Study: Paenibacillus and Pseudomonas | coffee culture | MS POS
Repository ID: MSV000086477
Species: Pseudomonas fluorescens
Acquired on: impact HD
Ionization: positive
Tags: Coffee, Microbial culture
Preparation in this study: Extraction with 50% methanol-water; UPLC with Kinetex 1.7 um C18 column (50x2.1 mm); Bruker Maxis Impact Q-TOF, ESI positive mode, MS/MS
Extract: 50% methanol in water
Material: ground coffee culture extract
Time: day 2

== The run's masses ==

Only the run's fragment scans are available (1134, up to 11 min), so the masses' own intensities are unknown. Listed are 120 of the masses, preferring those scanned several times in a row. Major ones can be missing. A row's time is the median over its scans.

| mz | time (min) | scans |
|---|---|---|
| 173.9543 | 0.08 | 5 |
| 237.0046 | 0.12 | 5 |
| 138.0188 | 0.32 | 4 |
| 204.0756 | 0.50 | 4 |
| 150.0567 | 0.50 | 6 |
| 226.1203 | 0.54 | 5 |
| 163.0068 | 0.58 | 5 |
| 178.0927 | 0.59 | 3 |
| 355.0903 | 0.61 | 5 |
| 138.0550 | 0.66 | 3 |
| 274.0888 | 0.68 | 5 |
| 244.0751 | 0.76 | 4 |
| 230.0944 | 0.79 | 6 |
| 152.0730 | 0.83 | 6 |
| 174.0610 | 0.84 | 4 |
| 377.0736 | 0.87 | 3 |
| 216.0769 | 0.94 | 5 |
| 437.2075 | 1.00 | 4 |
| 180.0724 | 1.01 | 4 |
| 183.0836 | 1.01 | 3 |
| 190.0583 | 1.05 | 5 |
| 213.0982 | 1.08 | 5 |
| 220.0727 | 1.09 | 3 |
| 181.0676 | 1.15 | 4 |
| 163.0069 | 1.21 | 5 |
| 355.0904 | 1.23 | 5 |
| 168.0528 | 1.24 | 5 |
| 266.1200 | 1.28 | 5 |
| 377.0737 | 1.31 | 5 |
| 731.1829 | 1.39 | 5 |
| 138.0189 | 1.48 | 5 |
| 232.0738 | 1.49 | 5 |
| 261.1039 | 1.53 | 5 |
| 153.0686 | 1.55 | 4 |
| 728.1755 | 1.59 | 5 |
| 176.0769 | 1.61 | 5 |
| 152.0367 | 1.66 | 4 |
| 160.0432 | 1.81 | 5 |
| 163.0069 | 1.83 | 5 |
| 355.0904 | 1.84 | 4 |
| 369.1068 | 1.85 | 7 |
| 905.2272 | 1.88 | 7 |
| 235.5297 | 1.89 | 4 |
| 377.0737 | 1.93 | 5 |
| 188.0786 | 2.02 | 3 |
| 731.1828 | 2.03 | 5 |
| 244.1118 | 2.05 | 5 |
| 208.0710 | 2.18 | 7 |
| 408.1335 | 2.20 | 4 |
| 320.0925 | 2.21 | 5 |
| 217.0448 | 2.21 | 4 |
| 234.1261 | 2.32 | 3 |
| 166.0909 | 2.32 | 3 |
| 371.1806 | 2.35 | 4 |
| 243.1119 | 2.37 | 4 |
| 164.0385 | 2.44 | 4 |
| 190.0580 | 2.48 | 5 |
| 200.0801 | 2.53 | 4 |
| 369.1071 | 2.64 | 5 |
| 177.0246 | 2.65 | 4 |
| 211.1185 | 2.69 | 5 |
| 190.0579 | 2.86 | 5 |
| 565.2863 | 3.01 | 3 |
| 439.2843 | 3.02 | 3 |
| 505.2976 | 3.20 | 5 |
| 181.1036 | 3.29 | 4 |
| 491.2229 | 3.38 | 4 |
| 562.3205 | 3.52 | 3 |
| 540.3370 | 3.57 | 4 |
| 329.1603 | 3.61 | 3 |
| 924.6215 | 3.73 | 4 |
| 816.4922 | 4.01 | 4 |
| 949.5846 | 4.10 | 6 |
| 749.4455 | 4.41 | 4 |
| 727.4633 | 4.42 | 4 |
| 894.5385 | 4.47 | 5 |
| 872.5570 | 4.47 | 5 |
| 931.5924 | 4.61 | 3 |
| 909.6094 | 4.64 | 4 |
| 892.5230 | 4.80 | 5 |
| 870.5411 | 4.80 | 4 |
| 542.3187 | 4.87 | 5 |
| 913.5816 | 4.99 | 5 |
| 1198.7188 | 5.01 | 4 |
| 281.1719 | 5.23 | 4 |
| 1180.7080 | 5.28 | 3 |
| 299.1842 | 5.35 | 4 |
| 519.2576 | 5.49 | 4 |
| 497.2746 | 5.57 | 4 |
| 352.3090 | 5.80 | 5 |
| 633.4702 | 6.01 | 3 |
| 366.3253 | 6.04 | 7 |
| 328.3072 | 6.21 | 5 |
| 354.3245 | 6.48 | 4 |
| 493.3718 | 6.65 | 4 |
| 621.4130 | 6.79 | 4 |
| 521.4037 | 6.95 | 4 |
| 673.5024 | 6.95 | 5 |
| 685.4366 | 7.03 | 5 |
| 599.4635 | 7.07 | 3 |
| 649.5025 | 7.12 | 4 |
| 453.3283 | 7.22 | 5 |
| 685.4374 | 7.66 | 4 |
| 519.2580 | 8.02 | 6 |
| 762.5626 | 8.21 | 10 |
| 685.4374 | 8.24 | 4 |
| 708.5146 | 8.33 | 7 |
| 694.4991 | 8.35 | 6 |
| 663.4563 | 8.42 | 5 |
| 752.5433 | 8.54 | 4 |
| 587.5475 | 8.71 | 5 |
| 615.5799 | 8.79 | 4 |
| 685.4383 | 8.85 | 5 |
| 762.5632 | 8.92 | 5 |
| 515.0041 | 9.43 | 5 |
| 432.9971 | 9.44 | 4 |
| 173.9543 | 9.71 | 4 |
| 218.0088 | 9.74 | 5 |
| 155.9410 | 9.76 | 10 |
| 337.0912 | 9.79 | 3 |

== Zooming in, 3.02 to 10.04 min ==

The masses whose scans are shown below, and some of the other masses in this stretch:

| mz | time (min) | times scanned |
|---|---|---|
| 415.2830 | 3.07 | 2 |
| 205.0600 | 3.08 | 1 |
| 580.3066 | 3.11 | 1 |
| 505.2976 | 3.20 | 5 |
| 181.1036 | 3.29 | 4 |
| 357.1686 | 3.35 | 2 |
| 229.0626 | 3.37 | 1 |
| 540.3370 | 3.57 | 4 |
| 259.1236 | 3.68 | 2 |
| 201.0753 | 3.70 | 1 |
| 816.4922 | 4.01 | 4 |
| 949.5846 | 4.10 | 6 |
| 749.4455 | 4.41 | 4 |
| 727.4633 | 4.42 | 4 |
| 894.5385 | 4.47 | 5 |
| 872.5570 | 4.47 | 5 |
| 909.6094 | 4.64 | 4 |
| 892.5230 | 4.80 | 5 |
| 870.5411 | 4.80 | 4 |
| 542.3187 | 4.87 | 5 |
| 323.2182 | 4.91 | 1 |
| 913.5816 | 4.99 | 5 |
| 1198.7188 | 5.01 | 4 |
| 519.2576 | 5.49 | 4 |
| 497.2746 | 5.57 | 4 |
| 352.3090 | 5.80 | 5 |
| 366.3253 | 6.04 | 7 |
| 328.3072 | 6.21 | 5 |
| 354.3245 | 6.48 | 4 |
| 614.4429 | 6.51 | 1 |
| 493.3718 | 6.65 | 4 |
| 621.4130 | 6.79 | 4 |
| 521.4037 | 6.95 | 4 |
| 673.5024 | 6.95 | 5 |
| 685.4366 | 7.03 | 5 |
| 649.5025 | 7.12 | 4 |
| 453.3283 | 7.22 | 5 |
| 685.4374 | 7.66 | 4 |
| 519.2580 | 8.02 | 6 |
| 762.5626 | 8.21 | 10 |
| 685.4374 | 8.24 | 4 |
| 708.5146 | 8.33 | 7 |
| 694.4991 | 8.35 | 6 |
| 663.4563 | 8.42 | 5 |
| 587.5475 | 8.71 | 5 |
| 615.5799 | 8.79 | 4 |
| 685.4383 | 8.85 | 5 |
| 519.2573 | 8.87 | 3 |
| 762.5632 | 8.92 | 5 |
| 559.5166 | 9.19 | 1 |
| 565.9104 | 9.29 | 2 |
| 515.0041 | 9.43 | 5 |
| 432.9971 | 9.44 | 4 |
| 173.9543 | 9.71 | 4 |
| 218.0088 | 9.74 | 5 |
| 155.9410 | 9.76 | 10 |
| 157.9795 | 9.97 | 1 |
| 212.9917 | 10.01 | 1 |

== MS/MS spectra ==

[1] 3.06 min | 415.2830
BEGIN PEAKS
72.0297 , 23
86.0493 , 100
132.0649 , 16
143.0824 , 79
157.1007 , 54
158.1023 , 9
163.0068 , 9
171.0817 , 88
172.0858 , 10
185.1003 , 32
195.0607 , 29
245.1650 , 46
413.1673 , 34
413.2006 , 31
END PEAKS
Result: Small ions: 157.1007 C12H13+, 132.0649 C5H10NO3+.

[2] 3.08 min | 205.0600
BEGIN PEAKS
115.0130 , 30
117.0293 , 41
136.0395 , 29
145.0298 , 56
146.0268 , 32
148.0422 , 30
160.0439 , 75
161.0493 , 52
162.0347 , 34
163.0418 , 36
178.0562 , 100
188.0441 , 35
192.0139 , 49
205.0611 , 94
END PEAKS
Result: Ion formula probably C10H9N2O3+. This spectrum alone may not be enough to confirm it. Some main peaks are unassigned, so the spectrum may be mixed.

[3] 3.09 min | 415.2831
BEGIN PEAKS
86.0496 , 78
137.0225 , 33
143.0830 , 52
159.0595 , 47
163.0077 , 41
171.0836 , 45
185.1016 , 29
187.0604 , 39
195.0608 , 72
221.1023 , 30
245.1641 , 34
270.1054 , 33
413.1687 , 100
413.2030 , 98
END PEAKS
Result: Ion formula probably C24H40NaO4+. Some main peaks are unassigned, so the spectrum may be mixed.

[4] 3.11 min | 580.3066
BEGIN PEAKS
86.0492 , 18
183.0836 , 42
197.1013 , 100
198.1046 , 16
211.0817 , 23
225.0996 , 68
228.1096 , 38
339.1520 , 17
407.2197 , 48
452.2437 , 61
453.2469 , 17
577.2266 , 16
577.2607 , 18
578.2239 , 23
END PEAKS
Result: Formula candidates: C29H46N3O7S+ 0.11.

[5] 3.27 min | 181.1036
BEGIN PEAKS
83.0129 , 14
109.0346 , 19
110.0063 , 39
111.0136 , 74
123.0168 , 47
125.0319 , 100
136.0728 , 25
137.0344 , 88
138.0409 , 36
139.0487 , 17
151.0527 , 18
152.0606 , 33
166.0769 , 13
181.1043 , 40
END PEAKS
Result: Unknown.

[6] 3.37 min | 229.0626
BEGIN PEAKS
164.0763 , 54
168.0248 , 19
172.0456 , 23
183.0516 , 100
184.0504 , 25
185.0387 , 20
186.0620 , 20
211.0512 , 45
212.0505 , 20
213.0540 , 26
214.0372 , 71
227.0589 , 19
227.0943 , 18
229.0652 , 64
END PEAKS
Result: Mass differences fit H2O to 211.0512.

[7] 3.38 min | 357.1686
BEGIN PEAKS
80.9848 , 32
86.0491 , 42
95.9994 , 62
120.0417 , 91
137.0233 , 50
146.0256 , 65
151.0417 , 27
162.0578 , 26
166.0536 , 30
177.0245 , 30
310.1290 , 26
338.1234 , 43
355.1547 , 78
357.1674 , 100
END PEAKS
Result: Unknown.

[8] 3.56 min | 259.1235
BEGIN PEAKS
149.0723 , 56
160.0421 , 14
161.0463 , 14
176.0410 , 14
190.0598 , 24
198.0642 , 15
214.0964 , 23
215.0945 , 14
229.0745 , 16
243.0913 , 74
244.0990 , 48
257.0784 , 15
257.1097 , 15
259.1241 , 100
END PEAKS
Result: Ion formula probably C18H15N2+. Some main peaks are unassigned, so the spectrum may be mixed.

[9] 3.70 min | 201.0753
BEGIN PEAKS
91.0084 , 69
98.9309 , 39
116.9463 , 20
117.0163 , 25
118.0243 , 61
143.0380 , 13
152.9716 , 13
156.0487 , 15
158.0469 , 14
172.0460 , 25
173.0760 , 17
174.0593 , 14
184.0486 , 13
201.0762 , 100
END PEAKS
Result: Mass differences fit NH3 to 184.0486.

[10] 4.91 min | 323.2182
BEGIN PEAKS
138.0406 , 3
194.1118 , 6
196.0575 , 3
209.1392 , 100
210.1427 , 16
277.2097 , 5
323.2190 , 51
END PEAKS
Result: Formula candidates: C14H31N2O6+ 0.30.

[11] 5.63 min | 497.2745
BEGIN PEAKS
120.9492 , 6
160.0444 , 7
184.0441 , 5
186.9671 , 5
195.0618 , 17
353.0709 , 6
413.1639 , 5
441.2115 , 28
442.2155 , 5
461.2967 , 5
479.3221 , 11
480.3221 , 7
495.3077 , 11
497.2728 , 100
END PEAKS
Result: Mass differences fit HCl to 461.2967, C4H8 to 441.2115.

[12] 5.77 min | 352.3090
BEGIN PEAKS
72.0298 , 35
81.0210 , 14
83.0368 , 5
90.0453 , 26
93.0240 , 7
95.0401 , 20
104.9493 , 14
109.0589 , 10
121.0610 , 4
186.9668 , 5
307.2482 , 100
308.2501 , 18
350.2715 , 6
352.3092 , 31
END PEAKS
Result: Mass differences fit C2H7N to 307.2482.

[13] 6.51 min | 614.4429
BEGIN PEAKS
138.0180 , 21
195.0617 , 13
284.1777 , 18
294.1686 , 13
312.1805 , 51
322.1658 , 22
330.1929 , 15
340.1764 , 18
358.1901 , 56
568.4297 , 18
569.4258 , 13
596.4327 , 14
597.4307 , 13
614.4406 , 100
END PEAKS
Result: Mass differences fit H2O to 596.4327.

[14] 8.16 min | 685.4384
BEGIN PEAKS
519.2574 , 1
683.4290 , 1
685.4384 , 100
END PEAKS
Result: Ion formula probably C42H63NaO4P+. Another ion of the same compound would help confirm this.

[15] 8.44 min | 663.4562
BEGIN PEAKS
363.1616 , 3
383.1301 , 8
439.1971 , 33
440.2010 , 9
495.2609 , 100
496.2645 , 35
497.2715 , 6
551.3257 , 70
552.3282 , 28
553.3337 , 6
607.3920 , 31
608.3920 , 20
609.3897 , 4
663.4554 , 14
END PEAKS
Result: Ion formula probably C42H64O4P+. Another ion of the same compound would help confirm this. Some main peaks are unassigned, so the spectrum may be mixed.

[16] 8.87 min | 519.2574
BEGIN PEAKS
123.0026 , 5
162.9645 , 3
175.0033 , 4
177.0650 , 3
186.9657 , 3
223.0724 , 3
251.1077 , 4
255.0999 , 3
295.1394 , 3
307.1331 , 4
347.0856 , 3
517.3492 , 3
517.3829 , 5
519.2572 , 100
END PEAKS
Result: Ion formula probably C26H40NaO9+. This scan alone may not settle the call.

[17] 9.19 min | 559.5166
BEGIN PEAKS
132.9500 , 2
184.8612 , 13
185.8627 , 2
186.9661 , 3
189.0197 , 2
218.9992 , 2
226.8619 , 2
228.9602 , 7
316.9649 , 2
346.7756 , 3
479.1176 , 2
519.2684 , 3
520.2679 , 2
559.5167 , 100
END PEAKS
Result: Reads as inorganic or metal-containing ion. This scan alone may not settle the call.

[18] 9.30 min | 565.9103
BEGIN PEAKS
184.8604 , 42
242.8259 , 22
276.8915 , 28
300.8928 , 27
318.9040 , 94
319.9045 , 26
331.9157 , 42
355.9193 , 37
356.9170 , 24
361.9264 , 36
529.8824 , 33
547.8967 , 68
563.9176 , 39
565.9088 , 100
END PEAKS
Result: Reads as inorganic or metal-containing ion.

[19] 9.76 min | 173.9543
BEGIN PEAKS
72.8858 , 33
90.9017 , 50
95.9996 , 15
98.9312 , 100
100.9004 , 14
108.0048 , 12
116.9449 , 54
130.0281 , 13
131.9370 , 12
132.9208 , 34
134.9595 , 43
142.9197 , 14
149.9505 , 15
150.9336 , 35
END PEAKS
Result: Reads as inorganic or metal-containing ion.

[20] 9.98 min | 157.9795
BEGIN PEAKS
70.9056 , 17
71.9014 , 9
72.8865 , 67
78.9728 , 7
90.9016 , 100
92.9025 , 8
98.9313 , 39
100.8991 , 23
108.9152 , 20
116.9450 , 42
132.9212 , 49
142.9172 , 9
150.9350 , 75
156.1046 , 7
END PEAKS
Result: Reads as inorganic or metal-containing ion.

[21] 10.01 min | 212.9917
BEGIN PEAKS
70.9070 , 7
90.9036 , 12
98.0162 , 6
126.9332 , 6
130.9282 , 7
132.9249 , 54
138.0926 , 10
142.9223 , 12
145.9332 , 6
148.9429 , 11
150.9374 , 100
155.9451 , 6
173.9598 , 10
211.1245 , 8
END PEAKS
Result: Reads as inorganic or metal-containing ion. This scan alone may not settle the call.

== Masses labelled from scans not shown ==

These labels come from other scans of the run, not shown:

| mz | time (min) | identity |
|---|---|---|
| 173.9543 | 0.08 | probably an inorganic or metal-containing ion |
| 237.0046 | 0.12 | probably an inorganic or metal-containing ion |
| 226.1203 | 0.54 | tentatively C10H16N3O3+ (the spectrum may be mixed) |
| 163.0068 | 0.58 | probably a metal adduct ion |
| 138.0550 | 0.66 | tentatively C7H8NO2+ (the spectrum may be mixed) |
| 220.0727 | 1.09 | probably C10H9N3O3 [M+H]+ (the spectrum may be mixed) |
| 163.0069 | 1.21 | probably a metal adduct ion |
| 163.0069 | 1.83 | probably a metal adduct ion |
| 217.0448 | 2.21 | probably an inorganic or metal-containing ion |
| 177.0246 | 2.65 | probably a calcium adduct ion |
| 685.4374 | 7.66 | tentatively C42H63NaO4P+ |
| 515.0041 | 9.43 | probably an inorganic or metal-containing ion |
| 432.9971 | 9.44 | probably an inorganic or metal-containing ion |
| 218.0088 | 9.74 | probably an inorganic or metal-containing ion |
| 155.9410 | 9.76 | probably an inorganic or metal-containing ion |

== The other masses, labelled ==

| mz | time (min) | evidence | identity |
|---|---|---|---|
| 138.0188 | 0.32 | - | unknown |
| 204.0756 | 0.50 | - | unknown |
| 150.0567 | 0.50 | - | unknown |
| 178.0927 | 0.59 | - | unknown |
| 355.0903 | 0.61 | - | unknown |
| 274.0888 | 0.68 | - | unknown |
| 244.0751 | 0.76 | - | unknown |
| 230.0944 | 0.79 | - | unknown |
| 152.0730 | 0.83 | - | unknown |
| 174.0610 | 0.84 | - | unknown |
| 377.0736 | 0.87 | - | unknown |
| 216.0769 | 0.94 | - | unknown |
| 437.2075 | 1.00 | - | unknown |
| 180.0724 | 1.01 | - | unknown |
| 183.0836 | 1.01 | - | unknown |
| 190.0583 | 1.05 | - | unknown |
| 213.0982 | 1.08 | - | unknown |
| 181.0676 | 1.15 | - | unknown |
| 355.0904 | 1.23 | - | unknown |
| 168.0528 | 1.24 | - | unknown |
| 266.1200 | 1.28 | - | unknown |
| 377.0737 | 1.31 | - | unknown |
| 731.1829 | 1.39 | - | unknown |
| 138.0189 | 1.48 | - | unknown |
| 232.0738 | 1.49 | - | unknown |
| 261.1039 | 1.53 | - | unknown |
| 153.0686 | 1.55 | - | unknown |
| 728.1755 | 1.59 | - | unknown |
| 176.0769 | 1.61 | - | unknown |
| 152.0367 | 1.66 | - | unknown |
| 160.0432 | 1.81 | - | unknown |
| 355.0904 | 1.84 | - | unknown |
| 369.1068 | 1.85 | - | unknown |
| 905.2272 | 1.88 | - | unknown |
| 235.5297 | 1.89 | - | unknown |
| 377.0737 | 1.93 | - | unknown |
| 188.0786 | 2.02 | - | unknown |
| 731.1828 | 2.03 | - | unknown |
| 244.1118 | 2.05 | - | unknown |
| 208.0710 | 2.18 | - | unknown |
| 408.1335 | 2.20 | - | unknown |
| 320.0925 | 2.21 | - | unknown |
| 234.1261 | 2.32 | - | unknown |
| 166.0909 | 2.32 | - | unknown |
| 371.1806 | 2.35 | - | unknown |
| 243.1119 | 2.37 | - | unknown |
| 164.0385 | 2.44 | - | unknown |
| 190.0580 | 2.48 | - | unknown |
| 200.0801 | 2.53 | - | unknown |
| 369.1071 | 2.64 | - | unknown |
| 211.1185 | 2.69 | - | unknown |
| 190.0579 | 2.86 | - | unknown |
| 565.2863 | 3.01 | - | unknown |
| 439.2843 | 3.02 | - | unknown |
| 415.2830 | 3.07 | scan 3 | tentatively C24H40NaO4+ (the spectrum may be mixed) |
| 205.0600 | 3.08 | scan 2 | tentatively C10H9N2O3+ (the spectrum may be mixed) |
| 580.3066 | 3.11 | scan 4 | unknown |
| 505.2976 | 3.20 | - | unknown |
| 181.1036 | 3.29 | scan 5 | unknown |
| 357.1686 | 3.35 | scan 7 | unknown |
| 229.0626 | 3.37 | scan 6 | unknown |
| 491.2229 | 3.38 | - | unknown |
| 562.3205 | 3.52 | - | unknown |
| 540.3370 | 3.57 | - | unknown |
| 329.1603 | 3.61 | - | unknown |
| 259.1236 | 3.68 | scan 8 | tentatively C18H15N2+ (the spectrum may be mixed) |
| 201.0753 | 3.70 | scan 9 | unknown |
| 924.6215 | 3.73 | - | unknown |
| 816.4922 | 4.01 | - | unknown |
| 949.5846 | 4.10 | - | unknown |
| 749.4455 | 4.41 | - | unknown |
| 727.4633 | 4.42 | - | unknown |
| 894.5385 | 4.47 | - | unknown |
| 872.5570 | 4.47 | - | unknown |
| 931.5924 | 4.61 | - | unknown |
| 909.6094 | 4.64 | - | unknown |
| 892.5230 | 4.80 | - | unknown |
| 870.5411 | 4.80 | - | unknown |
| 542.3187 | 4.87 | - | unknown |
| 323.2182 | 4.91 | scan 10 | unknown |
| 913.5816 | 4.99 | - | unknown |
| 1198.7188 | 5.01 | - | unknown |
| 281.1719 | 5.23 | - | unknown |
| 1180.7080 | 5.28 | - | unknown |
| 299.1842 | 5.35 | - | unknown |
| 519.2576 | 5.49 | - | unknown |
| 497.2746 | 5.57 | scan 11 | unknown |
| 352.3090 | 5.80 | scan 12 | unknown |
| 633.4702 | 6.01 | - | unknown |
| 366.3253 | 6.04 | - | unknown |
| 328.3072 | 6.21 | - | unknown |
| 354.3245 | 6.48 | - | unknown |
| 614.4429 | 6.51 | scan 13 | unknown |
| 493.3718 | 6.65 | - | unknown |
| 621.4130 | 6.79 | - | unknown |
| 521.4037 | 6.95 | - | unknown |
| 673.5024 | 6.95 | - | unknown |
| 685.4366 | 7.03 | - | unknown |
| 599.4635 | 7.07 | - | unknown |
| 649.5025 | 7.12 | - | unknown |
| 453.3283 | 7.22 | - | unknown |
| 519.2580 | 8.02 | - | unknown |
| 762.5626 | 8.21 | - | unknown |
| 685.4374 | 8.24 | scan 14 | tentatively C42H63NaO4P+ |
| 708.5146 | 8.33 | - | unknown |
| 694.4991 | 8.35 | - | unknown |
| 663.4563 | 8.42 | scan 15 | tentatively C42H64O4P+ (the spectrum may be mixed) |
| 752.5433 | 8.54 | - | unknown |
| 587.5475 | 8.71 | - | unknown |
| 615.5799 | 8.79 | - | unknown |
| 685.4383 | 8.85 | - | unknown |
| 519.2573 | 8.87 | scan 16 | tentatively C26H40NaO9+ |
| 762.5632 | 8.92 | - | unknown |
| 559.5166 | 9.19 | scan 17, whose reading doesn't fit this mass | unknown |
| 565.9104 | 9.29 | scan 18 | probably an inorganic or metal-containing ion |
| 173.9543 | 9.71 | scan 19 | probably an inorganic or metal-containing ion |
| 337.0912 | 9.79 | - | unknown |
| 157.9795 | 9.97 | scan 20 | probably an inorganic or metal-containing ion |
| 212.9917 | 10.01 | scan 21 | probably an inorganic or metal-containing ion |